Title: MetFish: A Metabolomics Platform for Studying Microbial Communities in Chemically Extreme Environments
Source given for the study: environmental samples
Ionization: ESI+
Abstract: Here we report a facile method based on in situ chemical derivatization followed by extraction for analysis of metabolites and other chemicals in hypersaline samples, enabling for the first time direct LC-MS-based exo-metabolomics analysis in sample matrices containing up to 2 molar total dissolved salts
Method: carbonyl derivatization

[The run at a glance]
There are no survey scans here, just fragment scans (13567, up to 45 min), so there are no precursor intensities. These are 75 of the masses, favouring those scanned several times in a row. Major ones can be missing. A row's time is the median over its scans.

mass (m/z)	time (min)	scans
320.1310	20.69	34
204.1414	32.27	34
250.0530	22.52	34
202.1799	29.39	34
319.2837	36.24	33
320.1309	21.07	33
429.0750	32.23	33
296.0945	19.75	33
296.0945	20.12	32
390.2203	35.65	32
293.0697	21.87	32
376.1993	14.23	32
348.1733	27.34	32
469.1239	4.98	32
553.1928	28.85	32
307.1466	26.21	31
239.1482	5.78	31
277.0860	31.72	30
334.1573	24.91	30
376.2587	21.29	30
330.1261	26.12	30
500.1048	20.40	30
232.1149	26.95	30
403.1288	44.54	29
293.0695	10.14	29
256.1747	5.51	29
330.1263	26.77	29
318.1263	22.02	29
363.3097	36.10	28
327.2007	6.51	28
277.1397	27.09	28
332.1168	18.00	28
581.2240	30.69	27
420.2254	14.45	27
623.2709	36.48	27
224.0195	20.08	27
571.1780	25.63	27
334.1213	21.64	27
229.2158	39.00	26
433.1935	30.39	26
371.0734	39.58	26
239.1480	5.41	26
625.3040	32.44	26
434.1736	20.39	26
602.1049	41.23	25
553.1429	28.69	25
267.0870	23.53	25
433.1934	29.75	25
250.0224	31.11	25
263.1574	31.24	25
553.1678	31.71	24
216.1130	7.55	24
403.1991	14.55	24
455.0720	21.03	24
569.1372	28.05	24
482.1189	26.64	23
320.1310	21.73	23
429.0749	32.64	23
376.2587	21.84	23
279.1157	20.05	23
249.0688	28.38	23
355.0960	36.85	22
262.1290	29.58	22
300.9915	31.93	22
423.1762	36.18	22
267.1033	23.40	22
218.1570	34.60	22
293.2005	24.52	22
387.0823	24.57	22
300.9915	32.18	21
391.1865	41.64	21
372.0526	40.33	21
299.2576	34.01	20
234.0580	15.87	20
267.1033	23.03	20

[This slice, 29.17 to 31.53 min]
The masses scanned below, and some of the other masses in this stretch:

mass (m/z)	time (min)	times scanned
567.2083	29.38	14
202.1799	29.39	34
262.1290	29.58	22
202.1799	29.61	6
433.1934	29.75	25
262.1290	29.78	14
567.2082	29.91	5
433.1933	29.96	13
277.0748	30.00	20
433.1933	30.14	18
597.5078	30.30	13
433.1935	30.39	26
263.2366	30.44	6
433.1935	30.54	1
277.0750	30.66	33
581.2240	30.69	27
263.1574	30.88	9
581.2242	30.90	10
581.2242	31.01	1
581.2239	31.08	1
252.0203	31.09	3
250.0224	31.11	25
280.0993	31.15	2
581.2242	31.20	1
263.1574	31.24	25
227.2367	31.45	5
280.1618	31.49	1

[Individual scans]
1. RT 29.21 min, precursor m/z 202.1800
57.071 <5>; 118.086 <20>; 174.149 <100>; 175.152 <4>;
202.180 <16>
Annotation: Tentatively ethyl N,N-dibutylcarbamate, CCCCN(CCCC)C(=O)OCC or a related isomer (C11H23NO2, [M+H]+). (p = 0.52).
Possible structures for C11H23NO2 [M+H]+ (probability):
- ethyl N,N-dibutylcarbamate, CCCCN(CCCC)C(=O)OCC (45%)
- other (55%)
Peak formulas, by exact mass:
- m/z 202.180 precursor
- m/z 174.149 C9H20NO2+ (loss of C2H4)
- m/z 118.086 C5H12NO2+ (loss of C6H12)
- m/z 57.071 C4H9+

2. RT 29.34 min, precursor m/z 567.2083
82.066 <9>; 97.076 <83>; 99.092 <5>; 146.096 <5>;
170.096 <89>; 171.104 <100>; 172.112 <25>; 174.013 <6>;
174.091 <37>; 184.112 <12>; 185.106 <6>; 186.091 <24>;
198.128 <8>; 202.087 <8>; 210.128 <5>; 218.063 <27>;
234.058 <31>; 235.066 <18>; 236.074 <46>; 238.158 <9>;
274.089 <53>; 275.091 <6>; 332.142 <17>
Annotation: Ion C29H35N4O4S2+, likely [M+H]+ of C29H34N4O4S2; structure open. (p = 0.86).
Peak formulas, by exact mass:
- m/z 235.066 C10H11N4OS+
- m/z 218.063 C12H12NOS+
- m/z 202.087 C12H12NO2+
- m/z 198.128 C14H16N+
- m/z 186.091 C12H12NO+
- m/z 185.106 C12H13N2+
- m/z 184.112 C13H14N+
- m/z 172.112 C12H14N+
- m/z 170.096 C12H12N+
- m/z 146.096 C10H12N+
- m/z 99.092 C5H11N2+
- m/z 97.076 C5H9N2+
- m/z 82.066 C5H8N+

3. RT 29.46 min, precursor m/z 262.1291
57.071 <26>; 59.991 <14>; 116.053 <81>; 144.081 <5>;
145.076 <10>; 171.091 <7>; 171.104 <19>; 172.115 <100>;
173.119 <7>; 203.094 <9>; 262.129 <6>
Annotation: Ion C12H24NOS2+, likely [M+H]+ of C12H23NOS2; structure open. This scan alone may not settle the call. (p = 0.79).
Possible structures for C12H23NOS2 [M+H]+ (probability):
- CCCCN(CCCC)C(=S)SCC(C)=O (in silico) (11%)
- other (89%)
Peak formulas, by exact mass:
- m/z 262.129 precursor
- m/z 203.094 C10H19S2+ (loss of C2H5NO)
- m/z 172.115 C9H18NS+ (loss of C3H6OS)
- m/z 116.053 C5H10NS+
- m/z 59.991 CH2NS+
- m/z 57.071 C4H9+

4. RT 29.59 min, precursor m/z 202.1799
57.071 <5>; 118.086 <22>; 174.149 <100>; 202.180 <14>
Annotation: Tentatively ethyl N,N-dibutylcarbamate, CCCCN(CCCC)C(=O)OCC or a related isomer (C11H23NO2, [M+H]+). (p = 0.52).
Possible structures for C11H23NO2 [M+H]+ (probability):
- ethyl N,N-dibutylcarbamate, CCCCN(CCCC)C(=O)OCC (45%)
- other (55%)
Peak formulas, by exact mass:
- m/z 202.180 precursor
- m/z 174.149 C9H20NO2+ (loss of C2H4)
- m/z 118.086 C5H12NO2+ (loss of C6H12)
- m/z 57.071 C4H9+

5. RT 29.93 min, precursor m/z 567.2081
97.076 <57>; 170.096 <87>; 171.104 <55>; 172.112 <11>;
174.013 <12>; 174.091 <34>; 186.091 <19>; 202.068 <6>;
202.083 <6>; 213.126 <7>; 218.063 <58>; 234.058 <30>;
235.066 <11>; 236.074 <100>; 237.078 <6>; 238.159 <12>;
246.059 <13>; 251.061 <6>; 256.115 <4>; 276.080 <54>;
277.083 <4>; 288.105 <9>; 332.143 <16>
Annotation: Ion C29H35N4O4S2+, likely [M+H]+ of C29H34N4O4S2; structure open. (p = 0.89).
Peak formulas, by exact mass:
- m/z 235.066 C10H11N4OS+
- m/z 234.058 C12H12NO2S+
- m/z 218.063 C12H12NOS+
- m/z 213.126 C10H17N2O3+
- m/z 202.083 C7H12N3O4+
- m/z 202.068 C12H12NS+
- m/z 186.091 C12H12NO+
- m/z 172.112 C12H14N+
- m/z 170.096 C12H12N+
- m/z 97.076 C5H9N2+

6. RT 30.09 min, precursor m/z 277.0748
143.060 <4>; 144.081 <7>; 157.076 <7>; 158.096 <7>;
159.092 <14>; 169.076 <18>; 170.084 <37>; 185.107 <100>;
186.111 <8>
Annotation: Likely calcium adduct ion: CaC14H13N4+. (p = 0.53)

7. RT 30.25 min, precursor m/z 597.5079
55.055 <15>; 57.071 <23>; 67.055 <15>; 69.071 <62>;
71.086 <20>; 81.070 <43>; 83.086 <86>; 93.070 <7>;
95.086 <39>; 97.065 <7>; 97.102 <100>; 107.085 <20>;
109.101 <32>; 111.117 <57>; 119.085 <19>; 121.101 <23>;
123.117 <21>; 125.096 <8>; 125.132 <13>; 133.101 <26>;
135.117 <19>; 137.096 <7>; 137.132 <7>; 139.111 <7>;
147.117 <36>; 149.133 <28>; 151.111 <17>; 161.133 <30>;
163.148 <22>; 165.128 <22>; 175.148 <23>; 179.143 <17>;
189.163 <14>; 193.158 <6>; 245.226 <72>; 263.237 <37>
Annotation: Composition C36H69O6+; not identified further. (p = 0.92). Likely class: Fatty Acyls.
Peak formulas, by exact mass:
- m/z 263.237 C18H31O+
- m/z 245.226 C18H29+
- m/z 193.158 C13H21O+
- m/z 189.163 C14H21+
- m/z 179.143 C12H19O+
- m/z 175.148 C13H19+
- m/z 165.128 C11H17O+
- m/z 163.148 C12H19+
- m/z 161.133 C12H17+
- m/z 151.111 C10H15O+
- m/z 149.133 C11H17+
- m/z 147.117 C11H15+
- m/z 139.111 C9H15O+
- m/z 137.132 C10H17+
- m/z 137.096 C9H13O+
- m/z 135.117 C10H15+
- m/z 133.101 C10H13+
- m/z 125.132 C9H17+
- m/z 125.096 C8H13O+
- m/z 123.117 C9H15+
- m/z 121.101 C9H13+
- m/z 119.085 C9H11+
- m/z 111.117 C8H15+
- m/z 109.101 C8H13+
- m/z 107.085 C8H11+
- m/z 97.102 C7H13+
- m/z 97.065 C6H9O+
- m/z 95.086 C7H11+
- m/z 93.070 C7H9+
- m/z 83.086 C6H11+
- m/z 81.070 C6H9+
- m/z 71.086 C5H11+
- m/z 69.071 C5H9+
- m/z 67.055 C5H7+
- m/z 57.071 C4H9+
- m/z 55.055 C4H7+

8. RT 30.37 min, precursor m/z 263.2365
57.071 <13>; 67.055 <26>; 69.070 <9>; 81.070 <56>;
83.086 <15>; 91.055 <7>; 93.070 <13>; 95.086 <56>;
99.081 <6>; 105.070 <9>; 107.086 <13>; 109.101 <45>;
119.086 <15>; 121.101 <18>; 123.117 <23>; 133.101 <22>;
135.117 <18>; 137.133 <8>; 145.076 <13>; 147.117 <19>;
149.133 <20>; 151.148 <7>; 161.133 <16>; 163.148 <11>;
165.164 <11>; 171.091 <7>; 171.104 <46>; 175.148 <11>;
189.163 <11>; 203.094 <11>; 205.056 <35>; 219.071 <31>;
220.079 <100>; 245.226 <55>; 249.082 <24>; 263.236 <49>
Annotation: Composition C18H31O+; not identified further. (p = 1.00). Likely class: Fatty Acyls.
Peak formulas, by exact mass:
- m/z 263.236 precursor
- m/z 245.226 C18H29+ (loss of H2O)
- m/z 189.163 C14H21+ (loss of C4H10O)
- m/z 175.148 C13H19+ (loss of C5H12O)
- m/z 165.164 C12H21+ (loss of C6H10O)
- m/z 163.148 C12H19+
- m/z 161.133 C12H17+
- m/z 151.148 C11H19+
- m/z 149.133 C11H17+
- m/z 147.117 C11H15+
- m/z 137.133 C10H17+
- m/z 135.117 C10H15+
- m/z 133.101 C10H13+
- m/z 123.117 C9H15+
- m/z 121.101 C9H13+
- m/z 119.086 C9H11+
- m/z 109.101 C8H13+
- m/z 107.086 C8H11+
- m/z 105.070 C8H9+
- m/z 99.081 C6H11O+
- m/z 95.086 C7H11+
- m/z 93.070 C7H9+
- m/z 91.055 C7H7+
- m/z 83.086 C6H11+
- m/z 81.070 C6H9+
- m/z 69.070 C5H9+
- m/z 67.055 C5H7+
- m/z 57.071 C4H9+

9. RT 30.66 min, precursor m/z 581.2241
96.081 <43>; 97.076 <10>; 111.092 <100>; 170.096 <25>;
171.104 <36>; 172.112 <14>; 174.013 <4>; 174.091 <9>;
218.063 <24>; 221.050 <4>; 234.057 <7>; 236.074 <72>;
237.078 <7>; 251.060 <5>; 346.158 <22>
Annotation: Ion C30H37N4O4S2+, likely [M+H]+ of C30H36N4O4S2; structure open. (p = 0.81).
Peak formulas, by exact mass:
- m/z 221.050 C9H9N4OS+
- m/z 218.063 C12H12NOS+
- m/z 172.112 C12H14N+
- m/z 170.096 C12H12N+
- m/z 111.092 C6H11N2+
- m/z 97.076 C5H9N2+
- m/z 96.081 C6H10N+

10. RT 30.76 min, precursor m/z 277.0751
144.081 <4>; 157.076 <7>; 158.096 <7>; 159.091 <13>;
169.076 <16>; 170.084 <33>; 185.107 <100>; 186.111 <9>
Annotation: Likely calcium adduct ion: CaC14H13N4+. (p = 0.53)

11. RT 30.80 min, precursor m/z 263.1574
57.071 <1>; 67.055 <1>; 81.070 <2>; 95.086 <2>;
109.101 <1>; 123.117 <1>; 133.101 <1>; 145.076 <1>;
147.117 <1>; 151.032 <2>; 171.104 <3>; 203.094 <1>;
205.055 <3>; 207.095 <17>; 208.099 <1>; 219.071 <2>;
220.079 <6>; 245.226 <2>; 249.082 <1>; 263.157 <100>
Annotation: Best ion formula, uncertain: C15H23N2S+. (p = 0.60).
Possible structures for C15H22N2S [M+H]+ (probability):
- N,N-dibutyl-1,3-benzothiazol-2-amine, CCCCN(CCCC)c1nc2ccccc2s1 (23%)
- other (77%)
Peak formulas, by exact mass:
- m/z 263.157 precursor
- m/z 207.095 C11H15N2S+ (loss of C4H8)
- m/z 151.032 C7H7N2S+
- m/z 147.117 C11H15+
- m/z 145.076 C9H9N2+
- m/z 133.101 C10H13+
- m/z 123.117 C9H15+
- m/z 109.101 C8H13+
- m/z 95.086 C7H11+
- m/z 81.070 C6H9+
- m/z 67.055 C5H7+
- m/z 57.071 C4H9+

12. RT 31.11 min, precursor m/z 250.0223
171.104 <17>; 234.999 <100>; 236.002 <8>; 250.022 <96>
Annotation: Ion C12H13BrN+, likely [M+H]+ of C12H12BrN; structure open. (p = 0.99) Likely class: Naphthalenes.

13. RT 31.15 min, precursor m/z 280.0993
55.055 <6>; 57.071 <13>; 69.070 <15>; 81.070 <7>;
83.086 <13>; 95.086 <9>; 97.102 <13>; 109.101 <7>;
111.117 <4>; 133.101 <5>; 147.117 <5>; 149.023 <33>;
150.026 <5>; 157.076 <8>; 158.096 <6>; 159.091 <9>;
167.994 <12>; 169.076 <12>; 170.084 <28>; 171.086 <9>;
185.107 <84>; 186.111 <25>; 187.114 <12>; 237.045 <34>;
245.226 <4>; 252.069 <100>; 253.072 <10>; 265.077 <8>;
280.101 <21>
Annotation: Losses from the precursor: C2H4 to 252.069. Small ions: 97.102 C7H13+, 83.086 C6H11+, 81.070 C6H9+, 69.070 C5H9+, 57.071 C4H9+, 55.055 C4H7+.

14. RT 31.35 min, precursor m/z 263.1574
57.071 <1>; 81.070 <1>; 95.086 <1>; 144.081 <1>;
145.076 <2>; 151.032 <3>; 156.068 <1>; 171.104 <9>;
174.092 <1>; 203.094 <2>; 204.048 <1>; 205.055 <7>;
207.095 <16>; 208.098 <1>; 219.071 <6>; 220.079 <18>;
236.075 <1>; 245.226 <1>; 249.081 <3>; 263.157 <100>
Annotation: Best ion formula, uncertain: C15H23N2S+.

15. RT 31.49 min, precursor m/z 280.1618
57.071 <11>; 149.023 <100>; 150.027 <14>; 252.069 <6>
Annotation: Ion C16H23O4+, likely [M+H]+ of C16H22O4; structure open. (p = 0.92) Likely class: Benzene and substituted derivatives. What was isolated is the M+1 isotope of that ion.

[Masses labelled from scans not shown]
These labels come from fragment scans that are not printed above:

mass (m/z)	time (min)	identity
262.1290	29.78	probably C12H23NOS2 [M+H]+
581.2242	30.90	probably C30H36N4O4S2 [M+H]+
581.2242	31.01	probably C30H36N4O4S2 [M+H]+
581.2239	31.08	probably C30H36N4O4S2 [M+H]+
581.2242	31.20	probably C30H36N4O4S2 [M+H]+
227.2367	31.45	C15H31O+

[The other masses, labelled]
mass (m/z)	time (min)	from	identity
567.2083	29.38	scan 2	probably C29H34N4O4S2 [M+H]+
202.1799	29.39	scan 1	tentatively ethyl N,N-dibutylcarbamate or an isomer, C11H23NO2 [M+H]+
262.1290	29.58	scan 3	probably C12H23NOS2 [M+H]+
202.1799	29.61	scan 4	tentatively ethyl N,N-dibutylcarbamate or an isomer, C11H23NO2 [M+H]+
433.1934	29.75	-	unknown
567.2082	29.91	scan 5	probably C29H34N4O4S2 [M+H]+
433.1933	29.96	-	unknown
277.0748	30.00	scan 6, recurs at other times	probably a calcium adduct ion (perhaps background, or a peak's tail)
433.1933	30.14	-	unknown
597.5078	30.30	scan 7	C36H69O6+
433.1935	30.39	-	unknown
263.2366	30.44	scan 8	C18H31O+
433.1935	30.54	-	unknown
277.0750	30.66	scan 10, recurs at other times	probably a calcium adduct ion (perhaps background, or a peak's tail)
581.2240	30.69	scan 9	probably C30H36N4O4S2 [M+H]+
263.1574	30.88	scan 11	tentatively C15H23N2S+
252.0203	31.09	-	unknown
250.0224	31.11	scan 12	probably C12H12BrN [M+H]+
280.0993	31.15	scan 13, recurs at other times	unknown (perhaps background, or a peak's tail)
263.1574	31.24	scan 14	tentatively C15H23N2S+
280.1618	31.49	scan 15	perhaps an isotope peak of C16H23O4+